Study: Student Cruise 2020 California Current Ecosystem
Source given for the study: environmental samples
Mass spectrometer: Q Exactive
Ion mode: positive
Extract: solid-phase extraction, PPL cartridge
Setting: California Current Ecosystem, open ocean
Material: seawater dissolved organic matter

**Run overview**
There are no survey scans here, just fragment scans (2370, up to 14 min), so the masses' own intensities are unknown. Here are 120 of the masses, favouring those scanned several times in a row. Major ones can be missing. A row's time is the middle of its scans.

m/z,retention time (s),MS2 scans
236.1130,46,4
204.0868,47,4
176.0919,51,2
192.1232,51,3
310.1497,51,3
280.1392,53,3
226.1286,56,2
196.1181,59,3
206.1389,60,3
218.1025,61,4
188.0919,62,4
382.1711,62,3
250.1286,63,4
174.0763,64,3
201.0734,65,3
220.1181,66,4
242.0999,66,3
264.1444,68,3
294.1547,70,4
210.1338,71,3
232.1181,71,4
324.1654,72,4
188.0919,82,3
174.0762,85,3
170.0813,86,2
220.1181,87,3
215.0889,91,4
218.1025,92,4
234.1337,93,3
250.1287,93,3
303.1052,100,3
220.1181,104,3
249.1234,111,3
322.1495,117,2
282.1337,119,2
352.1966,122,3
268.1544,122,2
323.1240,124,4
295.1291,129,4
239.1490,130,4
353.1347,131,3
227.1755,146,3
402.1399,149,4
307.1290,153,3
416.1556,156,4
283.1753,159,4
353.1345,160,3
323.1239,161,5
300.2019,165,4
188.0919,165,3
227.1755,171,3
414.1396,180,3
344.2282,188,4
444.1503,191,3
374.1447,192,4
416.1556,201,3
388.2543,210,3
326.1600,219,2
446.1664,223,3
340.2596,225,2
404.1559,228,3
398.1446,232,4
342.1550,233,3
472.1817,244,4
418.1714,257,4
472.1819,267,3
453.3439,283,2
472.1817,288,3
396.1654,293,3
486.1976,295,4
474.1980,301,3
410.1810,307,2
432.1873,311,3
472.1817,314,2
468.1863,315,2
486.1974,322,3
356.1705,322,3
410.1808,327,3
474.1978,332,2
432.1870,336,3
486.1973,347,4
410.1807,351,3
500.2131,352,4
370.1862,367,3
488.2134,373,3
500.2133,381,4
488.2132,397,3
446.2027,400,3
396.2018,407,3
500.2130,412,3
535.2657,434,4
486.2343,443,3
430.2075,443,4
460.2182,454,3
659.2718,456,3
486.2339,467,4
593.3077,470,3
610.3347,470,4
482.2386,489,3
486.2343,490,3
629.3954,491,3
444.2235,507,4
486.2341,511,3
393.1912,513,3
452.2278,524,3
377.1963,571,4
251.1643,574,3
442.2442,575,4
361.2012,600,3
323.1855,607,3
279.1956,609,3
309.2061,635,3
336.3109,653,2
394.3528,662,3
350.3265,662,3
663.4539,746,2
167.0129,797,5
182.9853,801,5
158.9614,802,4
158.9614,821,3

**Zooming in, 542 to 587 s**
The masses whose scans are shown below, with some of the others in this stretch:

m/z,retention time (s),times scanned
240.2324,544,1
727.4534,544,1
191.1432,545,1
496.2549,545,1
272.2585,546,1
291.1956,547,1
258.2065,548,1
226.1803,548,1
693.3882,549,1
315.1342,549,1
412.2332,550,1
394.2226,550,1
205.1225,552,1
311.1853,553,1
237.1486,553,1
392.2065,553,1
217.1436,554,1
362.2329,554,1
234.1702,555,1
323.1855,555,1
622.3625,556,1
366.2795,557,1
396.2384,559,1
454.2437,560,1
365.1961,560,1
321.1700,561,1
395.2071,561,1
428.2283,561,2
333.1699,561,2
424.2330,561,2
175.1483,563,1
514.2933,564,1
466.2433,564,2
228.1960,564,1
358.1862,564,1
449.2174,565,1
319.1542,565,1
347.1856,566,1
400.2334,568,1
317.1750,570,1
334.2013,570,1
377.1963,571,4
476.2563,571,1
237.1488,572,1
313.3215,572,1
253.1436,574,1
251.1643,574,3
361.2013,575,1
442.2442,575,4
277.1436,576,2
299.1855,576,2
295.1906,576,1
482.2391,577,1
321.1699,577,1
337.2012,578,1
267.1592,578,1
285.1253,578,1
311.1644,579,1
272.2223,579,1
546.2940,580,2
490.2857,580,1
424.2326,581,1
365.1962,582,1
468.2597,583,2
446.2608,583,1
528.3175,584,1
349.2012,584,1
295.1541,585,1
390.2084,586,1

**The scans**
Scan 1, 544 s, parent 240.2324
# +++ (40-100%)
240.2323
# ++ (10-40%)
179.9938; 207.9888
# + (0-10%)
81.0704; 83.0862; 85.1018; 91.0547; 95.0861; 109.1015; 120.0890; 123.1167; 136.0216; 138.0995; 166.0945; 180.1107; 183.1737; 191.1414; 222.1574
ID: Tentative composition C15H30NO+. This spectrum alone may not be enough to confirm it.

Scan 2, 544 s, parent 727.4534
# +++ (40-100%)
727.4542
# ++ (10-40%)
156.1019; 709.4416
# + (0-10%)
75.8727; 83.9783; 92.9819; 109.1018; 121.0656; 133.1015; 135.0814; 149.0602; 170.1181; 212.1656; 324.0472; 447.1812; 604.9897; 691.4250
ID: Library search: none. Formula: undetermined. Small ions: 170.1181 C9H16NO2+, 135.0814 C9H11O+, 133.1015 C10H13+, 121.0656 C8H9O+, 109.1018 C8H13+.

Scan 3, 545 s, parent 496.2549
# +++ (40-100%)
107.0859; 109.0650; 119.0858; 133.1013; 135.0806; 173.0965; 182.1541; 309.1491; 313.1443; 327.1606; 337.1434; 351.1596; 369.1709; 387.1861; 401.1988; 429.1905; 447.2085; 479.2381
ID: Tentative composition C25H38NO9+. (p = 0.80).
Assigned peaks: 107.0859 C8H11+ | 109.0650 C7H9O+ | 119.0858 C9H11+ | 133.1013 C10H13+ | 135.0806 C9H11O+ | 173.0965 C12H13O+ | 182.1541 C11H20NO+ | 351.1596 C22H23O4+ | 369.1709 C22H25O5+ | 401.1988 C23H29O6+

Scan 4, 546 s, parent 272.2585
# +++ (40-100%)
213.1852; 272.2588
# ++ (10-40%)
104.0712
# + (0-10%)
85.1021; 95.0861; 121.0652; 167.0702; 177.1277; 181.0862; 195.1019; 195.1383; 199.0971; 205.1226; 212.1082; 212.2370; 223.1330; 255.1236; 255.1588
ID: The ion is C16H34NO2+. A better scan would help confirm this. (p = 0.98).
Assigned peaks: 104.0712 C4H10NO2+ loss of C12H24 | 213.1852 C13H25O2+ loss of C3H9N | 272.2588 precursor

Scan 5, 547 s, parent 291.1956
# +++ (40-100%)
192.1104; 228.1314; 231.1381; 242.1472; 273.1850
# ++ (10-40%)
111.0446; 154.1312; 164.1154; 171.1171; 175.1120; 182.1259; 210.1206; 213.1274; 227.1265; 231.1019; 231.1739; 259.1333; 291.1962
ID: C18H27O3+; most likely C18H26O3 as [M+H]+. No structure assigned.

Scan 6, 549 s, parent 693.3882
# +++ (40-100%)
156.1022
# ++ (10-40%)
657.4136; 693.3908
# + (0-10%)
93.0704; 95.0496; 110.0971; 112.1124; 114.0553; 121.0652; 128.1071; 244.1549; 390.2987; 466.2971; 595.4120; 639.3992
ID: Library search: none. Formula: undetermined. Losses from the precursor: HCl to 657.4136. Small ions: 156.1022 C8H14NO2+.

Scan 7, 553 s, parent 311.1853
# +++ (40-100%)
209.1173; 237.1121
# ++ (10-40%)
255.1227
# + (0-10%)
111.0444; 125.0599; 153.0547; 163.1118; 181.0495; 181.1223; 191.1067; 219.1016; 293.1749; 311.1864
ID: C17H27O5+; most likely C17H26O5 as [M+H]+. No structure assigned. (p = 0.83).
Assigned peaks: 111.0444 C6H7O2+ | 153.0547 C8H9O3+ loss of C9H18O2 | 181.0495 C9H9O4+ loss of C8H18O | 191.1067 C12H15O2+ loss of C5H12O3 | 209.1173 C12H17O3+ loss of C5H10O2 | 237.1121 C13H17O4+ loss of C4H10O | 293.1749 C17H25O4+ loss of H2O | 311.1864 precursor

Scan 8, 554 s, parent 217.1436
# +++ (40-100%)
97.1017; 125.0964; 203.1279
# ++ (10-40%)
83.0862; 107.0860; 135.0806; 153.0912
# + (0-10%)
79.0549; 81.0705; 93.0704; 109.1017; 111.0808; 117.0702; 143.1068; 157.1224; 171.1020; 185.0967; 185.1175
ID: [M+H]+ of C11H20O4, probably Dimethyl azelate, COC(=O)CCCCCCCC(=O)OC. (p = 0.71).
Candidates for C11H20O4 [M+H]+, with the chance of each: Dimethyl azelate, COC(=O)CCCCCCCC(=O)OC, p=0.71 | 10-Methoxy-10-oxodecanoic acid, COC(=O)CCCCCCCCC(=O)O, p=0.04 | other, p=0.25
Assigned peaks: 79.0549 C6H7+ | 81.0705 C6H9+ loss of C5H12O4 | 83.0862 C6H11+ loss of C5H10O4 | 93.0704 C7H9+ | 97.1017 C7H13+ loss of C4H8O4 | 107.0860 C8H11+ | 125.0964 C8H13O+ loss of C3H8O3 | 135.0806 C9H11O+ | 153.0912 C9H13O2+ | 157.1224 C9H17O2+ loss of C2H4O2 | 171.1020 C9H15O3+ loss of C2H6O | 185.1175 C10H17O3+ loss of CH4O | 203.1279 C10H19O4+ loss of CH2

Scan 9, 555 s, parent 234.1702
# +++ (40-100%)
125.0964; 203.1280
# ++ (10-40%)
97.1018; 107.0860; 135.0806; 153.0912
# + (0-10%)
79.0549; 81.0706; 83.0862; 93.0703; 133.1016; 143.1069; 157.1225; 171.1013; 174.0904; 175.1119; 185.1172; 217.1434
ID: Elutes with scan 8, and the two masses fit one molecule, C11H20O4, as [M+H]+ there and [M+NH4]+ here. Tentatively Dimethyl azelate, COC(=O)CCCCCCCC(=O)OC (C11H20O4, [M+NH4]+). (p = 0.52).
Candidates for C11H20O4 [M+NH4]+, with the chance of each: Dimethyl azelate, COC(=O)CCCCCCCC(=O)OC, p=0.52 | 10-Methoxy-10-oxodecanoic acid, COC(=O)CCCCCCCCC(=O)O, p=0.06 | other, p=0.42
Assigned peaks: 83.0862 C6H11+ loss of C5H13NO4 | 97.1018 C7H13+ loss of C4H11NO4 | 107.0860 C8H11+ | 125.0964 C8H13O+ | 133.1016 C10H13+ | 135.0806 C9H11O+ | 153.0912 C9H13O2+ | 157.1225 C9H17O2+ loss of C2H7NO2 | 185.1172 C10H17O3+ | 203.1280 C10H19O4+ loss of CH5N | 217.1434 C11H21O4+ loss of NH3

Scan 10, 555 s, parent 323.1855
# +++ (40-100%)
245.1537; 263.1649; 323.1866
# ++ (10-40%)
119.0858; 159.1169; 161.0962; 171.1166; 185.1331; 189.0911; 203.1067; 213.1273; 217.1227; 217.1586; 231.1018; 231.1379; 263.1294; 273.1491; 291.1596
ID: Tentative composition C18H27O5+. (p = 0.56).
Assigned peaks: 119.0858 C9H11+ | 159.1169 C12H15+ loss of C6H12O5 | 161.0962 C11H13O+ loss of C7H14O4 | 171.1166 C13H15+ loss of C5H12O5 | 185.1331 C14H17+ loss of C4H10O5 | 189.0911 C12H13O2+ loss of C6H14O3 | 203.1067 C13H15O2+ loss of C5H12O3 | 213.1273 C15H17O+ | 217.1227 C14H17O2+ loss of C4H10O3 | 217.1586 C15H21O+ loss of C3H6O4 | 231.1379 C15H19O2+ loss of C3H8O3 | 245.1537 C16H21O2+ loss of C2H6O3 | 263.1294 C15H19O4+ loss of C3H8O | 263.1649 C16H23O3+ loss of C2H4O2 | 273.1491 C17H21O3+ | 291.1596 C17H23O4+ loss of CH4O | 323.1866 precursor

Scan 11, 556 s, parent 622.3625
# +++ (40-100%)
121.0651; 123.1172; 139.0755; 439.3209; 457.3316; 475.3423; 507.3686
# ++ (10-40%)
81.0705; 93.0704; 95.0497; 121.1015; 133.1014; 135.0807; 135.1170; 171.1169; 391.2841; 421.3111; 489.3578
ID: Tentative composition C30H56NO10S+. (p = 0.75).
Assigned peaks: 81.0705 C6H9+ | 93.0704 C7H9+ | 95.0497 C6H7O+ | 121.0651 C8H9O+ | 121.1015 C9H13+ | 123.1172 C9H15+ | 133.1014 C10H13+ | 135.0807 C9H11O+ | 135.1170 C10H15+ | 139.0755 C8H11O2+ | 171.1169 C13H15+ | 421.3111 C29H41O2+ | 439.3209 C29H43O3+ | 457.3316 C29H45O4+ | 475.3423 C29H47O5+

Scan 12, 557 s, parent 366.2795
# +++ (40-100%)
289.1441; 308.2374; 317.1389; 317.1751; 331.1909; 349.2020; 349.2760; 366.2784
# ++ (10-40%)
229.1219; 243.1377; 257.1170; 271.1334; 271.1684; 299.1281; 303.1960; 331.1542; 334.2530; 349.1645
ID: Tentative composition C25H36NO+. A better scan would help confirm this. Some main peaks are unassigned, so the spectrum may be mixed.

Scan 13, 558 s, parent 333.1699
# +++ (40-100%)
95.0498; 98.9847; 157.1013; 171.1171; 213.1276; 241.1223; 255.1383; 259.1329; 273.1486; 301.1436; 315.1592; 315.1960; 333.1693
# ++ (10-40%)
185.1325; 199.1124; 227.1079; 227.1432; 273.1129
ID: The ion is C19H25O5+. (p = 1.00).
Assigned peaks: 95.0498 C6H7O+ | 157.1013 C12H13+ loss of C7H12O5 | 171.1171 C13H15+ loss of C6H10O5 | 185.1325 C14H17+ loss of C5H8O5 | 199.1124 C14H15O+ loss of C5H10O4 | 213.1276 C15H17O+ loss of C4H8O4 | 227.1079 C15H15O2+ loss of C4H10O3 | 227.1432 C16H19O+ loss of C3H6O4 | 241.1223 C16H17O2+ loss of C3H8O3 | 255.1383 C17H19O2+ loss of C2H6O3 | 259.1329 C16H19O3+ loss of C3H6O2 | 273.1129 C16H17O4+ loss of C3H8O | 273.1486 C17H21O3+ loss of C2H4O2 | 301.1436 C18H21O4+ loss of CH4O | 315.1592 C19H23O4+ loss of H2O | 333.1693 precursor

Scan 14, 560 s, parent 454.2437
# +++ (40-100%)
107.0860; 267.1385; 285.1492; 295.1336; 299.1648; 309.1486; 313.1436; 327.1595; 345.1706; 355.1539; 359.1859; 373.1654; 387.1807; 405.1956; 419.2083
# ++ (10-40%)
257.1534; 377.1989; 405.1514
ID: C23H36NO8+; most likely C23H32O8 as [M+NH4]+. No structure assigned. (p = 0.97).
Assigned peaks: 107.0860 C8H11+ | 309.1486 C20H21O3+ | 327.1595 C20H23O4+ | 345.1706 C20H25O5+ | 359.1859 C21H27O5+ | 373.1654 C21H25O6+ | 387.1807 C22H27O6+ | 419.2083 C23H31O7+ loss of H2O + NH3

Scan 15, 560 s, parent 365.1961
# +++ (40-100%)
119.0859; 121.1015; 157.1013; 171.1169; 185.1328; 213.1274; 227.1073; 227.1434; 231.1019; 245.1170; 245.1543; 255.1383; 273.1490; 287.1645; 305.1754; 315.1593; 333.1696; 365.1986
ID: C20H29O6+; most likely C20H28O6 as [M+H]+. No structure assigned. (p = 0.87).
Assigned peaks: 119.0859 C9H11+ | 121.1015 C9H13+ | 157.1013 C12H13+ | 171.1169 C13H15+ loss of C7H14O6 | 185.1328 C14H17+ loss of C6H12O6 | 213.1274 C15H17O+ loss of C5H12O5 | 227.1434 C16H19O+ loss of C4H10O5 | 231.1019 C14H15O3+ loss of C6H14O3 | 245.1543 C16H21O2+ loss of C4H8O4 | 255.1383 C17H19O2+ | 273.1490 C17H21O3+ loss of C3H8O3 | 287.1645 C18H23O3+ loss of C2H6O3 | 305.1754 C18H25O4+ loss of C2H4O2 | 315.1593 C19H23O4+ | 365.1986 precursor

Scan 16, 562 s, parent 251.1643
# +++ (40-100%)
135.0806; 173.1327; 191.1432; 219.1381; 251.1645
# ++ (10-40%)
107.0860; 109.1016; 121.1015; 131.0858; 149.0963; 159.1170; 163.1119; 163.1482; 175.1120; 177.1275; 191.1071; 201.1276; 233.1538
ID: C15H23O3+; most likely C15H22O3 as [M+H]+. No structure assigned. (p = 0.97).
Assigned peaks: 107.0860 C8H11+ loss of C7H12O3 | 109.1016 C8H13+ loss of C7H10O3 | 121.1015 C9H13+ loss of C6H10O3 | 131.0858 C10H11+ loss of C5H12O3 | 135.0806 C9H11O+ loss of C6H12O2 | 149.0963 C10H13O+ loss of C5H10O2 | 159.1170 C12H15+ loss of C3H8O3 | 163.1119 C11H15O+ loss of C4H8O2 | 163.1482 C12H19+ loss of C3H4O3 | 173.1327 C13H17+ loss of C2H6O3 | 175.1120 C12H15O+ loss of C3H8O2 | 177.1275 C12H17O+ loss of C3H6O2 | 191.1071 C12H15O2+ loss of C3H8O | 191.1432 C13H19O+ loss of C2H4O2 | 201.1276 C14H17O+ | 219.1381 C14H19O2+ loss of CH4O | 233.1538 C15H21O2+ loss of H2O | 251.1645 precursor

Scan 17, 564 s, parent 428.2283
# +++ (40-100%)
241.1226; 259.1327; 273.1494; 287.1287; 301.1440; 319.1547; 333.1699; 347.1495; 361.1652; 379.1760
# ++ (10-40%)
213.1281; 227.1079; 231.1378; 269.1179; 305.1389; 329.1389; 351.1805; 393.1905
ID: C21H34NO8+; most likely C21H30O8 as [M+NH4]+. No structure assigned. (p = 0.97).
Assigned peaks: 213.1281 C15H17O+ | 227.1079 C15H15O2+ | 231.1378 C15H19O2+ loss of C6H15NO6 | 301.1440 C18H21O4+ | 319.1547 C18H23O5+ | 329.1389 C19H21O5+ | 333.1699 C19H25O5+ | 347.1495 C19H23O6+ | 351.1805 C19H27O6+ loss of C2H7NO2 | 361.1652 C20H25O6+ | 379.1760 C20H27O7+

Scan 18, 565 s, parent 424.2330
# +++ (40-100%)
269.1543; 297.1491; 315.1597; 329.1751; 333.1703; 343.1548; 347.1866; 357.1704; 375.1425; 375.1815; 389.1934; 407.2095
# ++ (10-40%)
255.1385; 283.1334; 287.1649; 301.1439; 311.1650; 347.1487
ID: C22H34NO7+; most likely C22H30O7 as [M+NH4]+. No structure assigned. (p = 0.97).
Assigned peaks: 287.1649 C18H23O3+ loss of C4H11NO4 | 297.1491 C19H21O3+ | 311.1650 C20H23O3+ | 315.1597 C19H23O4+ | 329.1751 C20H25O4+ | 333.1703 C19H25O5+ loss of C3H9NO2 | 343.1548 C20H23O5+ | 347.1866 C20H27O5+ loss of C2H7NO2 | 357.1704 C21H25O5+ | 375.1815 C21H27O6+

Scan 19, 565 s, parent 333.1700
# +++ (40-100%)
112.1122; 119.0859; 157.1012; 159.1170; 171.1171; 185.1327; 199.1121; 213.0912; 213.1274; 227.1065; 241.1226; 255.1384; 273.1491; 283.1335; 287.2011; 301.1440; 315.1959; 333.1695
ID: The ion is C19H25O5+. (p = 1.00).
Assigned peaks: 119.0859 C9H11+ | 157.1012 C12H13+ loss of C7H12O5 | 159.1170 C12H15+ loss of C7H10O5 | 171.1171 C13H15+ loss of C6H10O5 | 185.1327 C14H17+ loss of C5H8O5 | 199.1121 C14H15O+ loss of C5H10O4 | 213.0912 C14H13O2+ loss of C5H12O3 | 213.1274 C15H17O+ loss of C4H8O4 | 241.1226 C16H17O2+ loss of C3H8O3 | 255.1384 C17H19O2+ loss of C2H6O3 | 273.1491 C17H21O3+ loss of C2H4O2 | 283.1335 C18H19O3+ | 301.1440 C18H21O4+ loss of CH4O | 333.1695 precursor

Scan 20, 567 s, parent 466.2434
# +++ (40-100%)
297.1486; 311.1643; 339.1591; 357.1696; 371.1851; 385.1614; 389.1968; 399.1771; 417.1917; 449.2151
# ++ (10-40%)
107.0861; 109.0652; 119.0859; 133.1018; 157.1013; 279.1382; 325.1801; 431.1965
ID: C24H36NO8+; most likely C24H32O8 as [M+NH4]+. No structure assigned. (p = 0.94).
Assigned peaks: 107.0861 C8H11+ | 109.0652 C7H9O+ | 119.0859 C9H11+ | 133.1018 C10H13+ | 157.1013 C12H13+ | 325.1801 C21H25O3+ | 389.1968 C22H29O6+ loss of C2H7NO2 | 417.1917 C23H29O7+

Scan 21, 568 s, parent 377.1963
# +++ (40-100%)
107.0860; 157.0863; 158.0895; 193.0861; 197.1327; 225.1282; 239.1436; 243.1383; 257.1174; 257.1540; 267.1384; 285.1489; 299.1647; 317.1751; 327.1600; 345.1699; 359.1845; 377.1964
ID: The ion is C21H29O6+. (p = 1.00).
Assigned peaks: 107.0860 C8H11+ | 157.0863 C8H13O3+ | 193.0861 C11H13O3+ loss of C10H16O3 | 197.1327 C15H17+ loss of C6H12O6 | 225.1282 C16H17O+ loss of C5H12O5 | 239.1436 C17H19O+ loss of C4H10O5 | 243.1383 C16H19O2+ loss of C5H10O4 | 257.1174 C16H17O3+ loss of C5H12O3 | 257.1540 C17H21O2+ loss of C4H8O4 | 267.1384 C18H19O2+ | 285.1489 C18H21O3+ loss of C3H8O3 | 299.1647 C19H23O3+ loss of C2H6O3 | 317.1751 C19H25O4+ loss of C2H4O2 | 327.1600 C20H23O4+ | 345.1699 C20H25O5+ loss of CH4O | 377.1964 precursor

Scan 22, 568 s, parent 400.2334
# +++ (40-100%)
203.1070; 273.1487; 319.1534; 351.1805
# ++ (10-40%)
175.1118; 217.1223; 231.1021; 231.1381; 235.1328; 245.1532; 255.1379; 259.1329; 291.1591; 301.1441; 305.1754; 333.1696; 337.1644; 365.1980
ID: C20H34NO7+; most likely C20H30O7 as [M+NH4]+. No structure assigned. (p = 0.95).
Assigned peaks: 175.1118 C12H15O+ | 203.1070 C13H15O2+ | 217.1223 C14H17O2+ | 255.1379 C17H19O2+ | 273.1487 C17H21O3+ | 301.1441 C18H21O4+ | 305.1754 C18H25O4+ | 351.1805 C19H27O6+ | 365.1980 C20H29O6+ loss of H2O + NH3

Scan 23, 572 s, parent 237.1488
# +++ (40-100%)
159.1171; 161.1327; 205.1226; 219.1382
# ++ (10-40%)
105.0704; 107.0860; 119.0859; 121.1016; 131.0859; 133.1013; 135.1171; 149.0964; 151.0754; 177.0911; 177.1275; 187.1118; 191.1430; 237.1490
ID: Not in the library, but it fragments like Methyl jasmonate (CCC=CCC1C(=O)CCC1CC(=O)OC) offset by +12.0000 = +C. Ion C14H21O3+, neutral C14H20O3. Treat the relationship as a lead only.
Assigned peaks: 105.0704 C8H9+ loss of C6H12O3 | 107.0860 C8H11+ loss of C6H10O3 | 119.0859 C9H11+ loss of C5H10O3 | 121.1016 C9H13+ loss of C5H8O3 | 131.0859 C10H11+ loss of C4H10O3 | 133.1013 C10H13+ loss of C4H8O3 | 135.1171 C10H15+ loss of C4H6O3 | 149.0964 C10H13O+ loss of C4H8O2 | 151.0754 C9H11O2+ loss of C5H10O | 159.1171 C12H15+ loss of C2H6O3 | 161.1327 C12H17+ loss of C2H4O3 | 177.0911 C11H13O2+ loss of C3H8O | 177.1275 C12H17O+ loss of C2H4O2 | 187.1118 C13H15O+ | 205.1226 C13H17O2+ loss of CH4O | 219.1382 C14H19O2+ loss of H2O | 237.1490 precursor

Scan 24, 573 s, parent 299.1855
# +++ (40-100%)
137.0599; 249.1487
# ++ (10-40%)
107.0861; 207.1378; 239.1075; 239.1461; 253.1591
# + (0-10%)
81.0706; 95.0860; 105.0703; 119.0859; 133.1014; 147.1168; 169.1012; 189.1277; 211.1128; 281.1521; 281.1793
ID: C16H27O5+; most likely C16H26O5 as [M+H]+. No structure assigned. (p = 0.83).
Assigned peaks: 81.0706 C6H9+ | 95.0860 C7H11+ | 105.0703 C8H9+ loss of C8H18O5 | 107.0861 C8H11+ loss of C8H16O5 | 119.0859 C9H11+ loss of C7H16O5 | 133.1014 C10H13+ loss of C6H14O5 | 137.0599 C8H9O2+ loss of C8H18O3 | 147.1168 C11H15+ loss of C5H12O5 | 169.1012 C13H13+ | 189.1277 C13H17O+ | 207.1378 C13H19O2+ loss of C3H8O3 | 211.1128 C15H15O+ | 249.1487 C15H21O3+

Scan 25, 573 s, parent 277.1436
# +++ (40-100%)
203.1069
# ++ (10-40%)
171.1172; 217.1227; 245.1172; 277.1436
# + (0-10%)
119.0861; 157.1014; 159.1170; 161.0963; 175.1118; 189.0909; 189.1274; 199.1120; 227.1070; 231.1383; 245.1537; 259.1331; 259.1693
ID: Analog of 9-(hydroxymethyl)-3,6-dimethyl-3,3a,4,5,9a,9b-hexahydroazuleno[4,5-b]furan-2,7-dione (CC1=C2C(=O)C=C(CO)C2C2OC(=O)C(C)C2CC1); mass difference +14.0157, +CH2. That gives C16H20O4 ([M+H]+). The link is tentative.
Assigned peaks: 119.0861 C9H11+ loss of C7H10O4 | 157.1014 C12H13+ loss of C4H8O4 | 159.1170 C12H15+ loss of C4H6O4 | 161.0963 C11H13O+ loss of C5H8O3 | 171.1172 C13H15+ loss of C3H6O4 | 175.1118 C12H15O+ loss of C4H6O3 | 189.0909 C12H13O2+ loss of C4H8O2 | 189.1274 C13H17O+ loss of C3H4O3 | 199.1120 C14H15O+ loss of C2H6O3 | 203.1069 C13H15O2+ loss of C3H6O2 | 217.1227 C14H17O2+ loss of C2H4O2 | 227.1070 C15H15O2+ | 231.1383 C15H19O2+ loss of CH2O2 | 245.1172 C15H17O3+ loss of CH4O | 259.1331 C16H19O3+ loss of H2O | 277.1436 precursor

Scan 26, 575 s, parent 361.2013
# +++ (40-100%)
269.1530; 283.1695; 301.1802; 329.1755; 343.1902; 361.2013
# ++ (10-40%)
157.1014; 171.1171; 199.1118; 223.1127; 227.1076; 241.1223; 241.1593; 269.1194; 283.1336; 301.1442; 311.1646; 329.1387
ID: The ion is C21H29O5+. (p = 1.00).
Assigned peaks: 157.1014 C12H13+ | 171.1171 C13H15+ loss of C8H14O5 | 199.1118 C14H15O+ loss of C7H14O4 | 227.1076 C15H15O2+ loss of C6H14O3 | 241.1223 C16H17O2+ loss of C5H12O3 | 241.1593 C17H21O+ loss of C4H8O4 | 283.1336 C18H19O3+ | 283.1695 C19H23O2+ loss of C2H6O3 | 301.1442 C18H21O4+ loss of C3H8O | 301.1802 C19H25O3+ loss of C2H4O2 | 311.1646 C20H23O3+ | 329.1755 C20H25O4+ loss of CH4O | 361.2013 precursor

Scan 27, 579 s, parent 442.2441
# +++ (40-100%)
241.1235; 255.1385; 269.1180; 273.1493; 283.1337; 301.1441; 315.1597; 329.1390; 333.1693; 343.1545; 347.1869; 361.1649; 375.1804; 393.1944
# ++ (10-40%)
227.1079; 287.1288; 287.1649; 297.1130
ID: C22H36NO8+; most likely C22H32O8 as [M+NH4]+. No structure assigned. (p = 0.97).
Assigned peaks: 227.1079 C15H15O2+ | 241.1235 C16H17O2+ | 315.1597 C19H23O4+ | 329.1390 C19H21O5+ | 343.1545 C20H23O5+ | 347.1869 C20H27O5+ | 361.1649 C20H25O6+ | 375.1804 C21H27O6+

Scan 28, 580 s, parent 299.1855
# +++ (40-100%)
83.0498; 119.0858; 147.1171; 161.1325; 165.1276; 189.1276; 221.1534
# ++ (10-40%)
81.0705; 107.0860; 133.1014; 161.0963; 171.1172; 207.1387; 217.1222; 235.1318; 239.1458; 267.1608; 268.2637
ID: C16H27O5+; most likely C16H26O5 as [M+H]+. No structure assigned. (p = 0.94).
Assigned peaks: 81.0705 C6H9+ | 83.0498 C5H7O+ | 107.0860 C8H11+ loss of C8H16O5 | 119.0858 C9H11+ loss of C7H16O5 | 133.1014 C10H13+ loss of C6H14O5 | 147.1171 C11H15+ loss of C5H12O5 | 161.0963 C11H13O+ | 161.1325 C12H17+ loss of C4H10O5 | 165.1276 C11H17O+ loss of C5H10O4 | 171.1172 C13H15+ | 189.1276 C13H17O+ | 207.1387 C13H19O2+ loss of C3H8O3 | 217.1222 C14H17O2+ | 267.1608 C15H23O4+ loss of CH4O

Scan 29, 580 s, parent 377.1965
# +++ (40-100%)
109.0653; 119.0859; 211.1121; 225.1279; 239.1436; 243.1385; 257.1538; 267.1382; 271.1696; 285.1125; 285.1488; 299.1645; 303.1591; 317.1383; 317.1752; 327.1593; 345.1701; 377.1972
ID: The ion is C21H29O6+. (p = 1.00).
Assigned peaks: 109.0653 C7H9O+ | 119.0859 C9H11+ | 211.1121 C15H15O+ loss of C6H14O5 | 225.1279 C16H17O+ loss of C5H12O5 | 239.1436 C17H19O+ loss of C4H10O5 | 243.1385 C16H19O2+ loss of C5H10O4 | 257.1538 C17H21O2+ loss of C4H8O4 | 267.1382 C18H19O2+ | 271.1696 C18H23O2+ loss of C3H6O4 | 285.1488 C18H21O3+ loss of C3H8O3 | 299.1645 C19H23O3+ loss of C2H6O3 | 317.1752 C19H25O4+ loss of C2H4O2 | 327.1593 C20H23O4+ | 345.1701 C20H25O5+ loss of CH4O | 377.1972 precursor

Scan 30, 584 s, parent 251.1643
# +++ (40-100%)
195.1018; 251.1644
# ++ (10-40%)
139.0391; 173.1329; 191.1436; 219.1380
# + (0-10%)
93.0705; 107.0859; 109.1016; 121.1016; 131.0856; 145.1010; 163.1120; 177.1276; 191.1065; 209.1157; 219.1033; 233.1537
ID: C15H23O3+; most likely C15H22O3 as [M+H]+. No structure assigned. (p = 0.95).
Assigned peaks: 93.0705 C7H9+ loss of C8H14O3 | 107.0859 C8H11+ loss of C7H12O3 | 109.1016 C8H13+ loss of C7H10O3 | 121.1016 C9H13+ loss of C6H10O3 | 131.0856 C10H11+ loss of C5H12O3 | 139.0391 C7H7O3+ loss of C8H16 | 145.1010 C11H13+ loss of C4H10O3 | 163.1120 C11H15O+ loss of C4H8O2 | 173.1329 C13H17+ loss of C2H6O3 | 177.1276 C12H17O+ loss of C3H6O2 | 191.1065 C12H15O2+ loss of C3H8O | 191.1436 C13H19O+ loss of C2H4O2 | 195.1018 C11H15O3+ loss of C4H8 | 219.1380 C14H19O2+ loss of CH4O | 233.1537 C15H21O2+ loss of H2O | 251.1644 precursor

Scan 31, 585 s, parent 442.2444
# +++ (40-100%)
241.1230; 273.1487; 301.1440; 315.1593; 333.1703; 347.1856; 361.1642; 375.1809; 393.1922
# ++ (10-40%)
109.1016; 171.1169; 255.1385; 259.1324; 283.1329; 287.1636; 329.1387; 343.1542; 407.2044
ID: C22H36NO8+; most likely C22H32O8 as [M+NH4]+. No structure assigned. (p = 0.96).
Assigned peaks: 109.1016 C8H13+ | 171.1169 C13H15+ | 241.1230 C16H17O2+ | 315.1593 C19H23O4+ | 329.1387 C19H21O5+ | 333.1703 C19H25O5+ | 343.1542 C20H23O5+ | 347.1856 C20H27O5+ | 375.1809 C21H27O6+ | 393.1922 C21H29O7+

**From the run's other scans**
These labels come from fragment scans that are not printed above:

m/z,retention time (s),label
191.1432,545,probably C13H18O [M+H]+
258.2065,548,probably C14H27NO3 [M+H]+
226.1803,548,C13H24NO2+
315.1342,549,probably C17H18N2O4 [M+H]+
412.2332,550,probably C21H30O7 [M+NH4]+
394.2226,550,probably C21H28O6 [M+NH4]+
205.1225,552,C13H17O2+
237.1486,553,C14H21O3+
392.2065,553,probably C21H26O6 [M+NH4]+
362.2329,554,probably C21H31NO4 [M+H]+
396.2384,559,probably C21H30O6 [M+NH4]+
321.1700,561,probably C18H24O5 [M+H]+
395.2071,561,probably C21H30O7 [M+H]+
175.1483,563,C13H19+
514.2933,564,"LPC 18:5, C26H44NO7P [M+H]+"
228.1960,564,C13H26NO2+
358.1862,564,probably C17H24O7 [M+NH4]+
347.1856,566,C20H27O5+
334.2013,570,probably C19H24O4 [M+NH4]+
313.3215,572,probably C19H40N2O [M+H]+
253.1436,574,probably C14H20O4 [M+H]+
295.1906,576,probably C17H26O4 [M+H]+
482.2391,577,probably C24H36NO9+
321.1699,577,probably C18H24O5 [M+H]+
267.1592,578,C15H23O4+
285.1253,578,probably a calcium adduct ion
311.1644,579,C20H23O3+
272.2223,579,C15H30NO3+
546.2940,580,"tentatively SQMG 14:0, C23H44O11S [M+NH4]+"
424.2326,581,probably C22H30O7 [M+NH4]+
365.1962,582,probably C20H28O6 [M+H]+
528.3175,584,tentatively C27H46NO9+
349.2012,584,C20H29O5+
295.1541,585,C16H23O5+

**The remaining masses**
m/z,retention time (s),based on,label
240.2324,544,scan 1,tentatively C15H30NO+
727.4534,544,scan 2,unassigned
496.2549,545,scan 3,tentatively C25H38NO9+
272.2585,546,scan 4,probably C16H34NO2+
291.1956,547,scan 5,probably C18H26O3 [M+H]+
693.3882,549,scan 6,unassigned
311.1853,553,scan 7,probably C17H26O5 [M+H]+
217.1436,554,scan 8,"likely Dimethyl azelate, C11H20O4 [M+H]+"
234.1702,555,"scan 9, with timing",probably [M+NH4]+ of the molecule that gives 217.1436 (likely Dimethyl azelate)
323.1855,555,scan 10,tentatively C18H27O5+
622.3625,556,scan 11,tentatively C30H56NO10S+
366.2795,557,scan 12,tentatively C25H36NO+ (the spectrum may be mixed)
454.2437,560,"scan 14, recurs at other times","probably C23H32O8 [M+NH4]+ (perhaps background, or a peak's tail)"
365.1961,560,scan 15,probably C20H28O6 [M+H]+
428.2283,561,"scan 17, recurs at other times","probably C21H30O8 [M+NH4]+ (perhaps background, or a peak's tail)"
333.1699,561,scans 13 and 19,C19H25O5+
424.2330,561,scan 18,probably C22H30O7 [M+NH4]+
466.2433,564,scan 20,probably C24H32O8 [M+NH4]+
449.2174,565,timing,probably [M+H]+ of the molecule that gives 466.2433 (C24H32O8)
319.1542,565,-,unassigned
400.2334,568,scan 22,probably C20H30O7 [M+NH4]+
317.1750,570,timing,probably [M+H]+ of the molecule that gives 334.2013 (C19H24O4)
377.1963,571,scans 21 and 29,C21H29O6+
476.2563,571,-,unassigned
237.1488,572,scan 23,C14H21O3+
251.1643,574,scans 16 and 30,probably C15H22O3 [M+H]+
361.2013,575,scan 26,C21H29O5+
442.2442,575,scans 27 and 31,probably C22H32O8 [M+NH4]+
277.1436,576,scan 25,probably C16H20O4 [M+H]+
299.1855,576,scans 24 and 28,probably C16H26O5 [M+H]+
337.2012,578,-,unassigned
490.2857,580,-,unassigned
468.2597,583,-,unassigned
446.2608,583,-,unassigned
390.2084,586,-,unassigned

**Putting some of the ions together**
- At 554 s, 2 masses probably come from one molecule, likely Dimethyl azelate (C11H20O4): 217.1436 [M+H]+ and 234.1702 [M+NH4]+.
- At 564 s, 2 masses probably come from one molecule, C24H32O8: 466.2433 [M+NH4]+ and 449.2174 [M+H]+.
- At 570 s, 2 masses probably come from one molecule, C19H24O4: 334.2013 [M+NH4]+ and 317.1750 [M+H]+.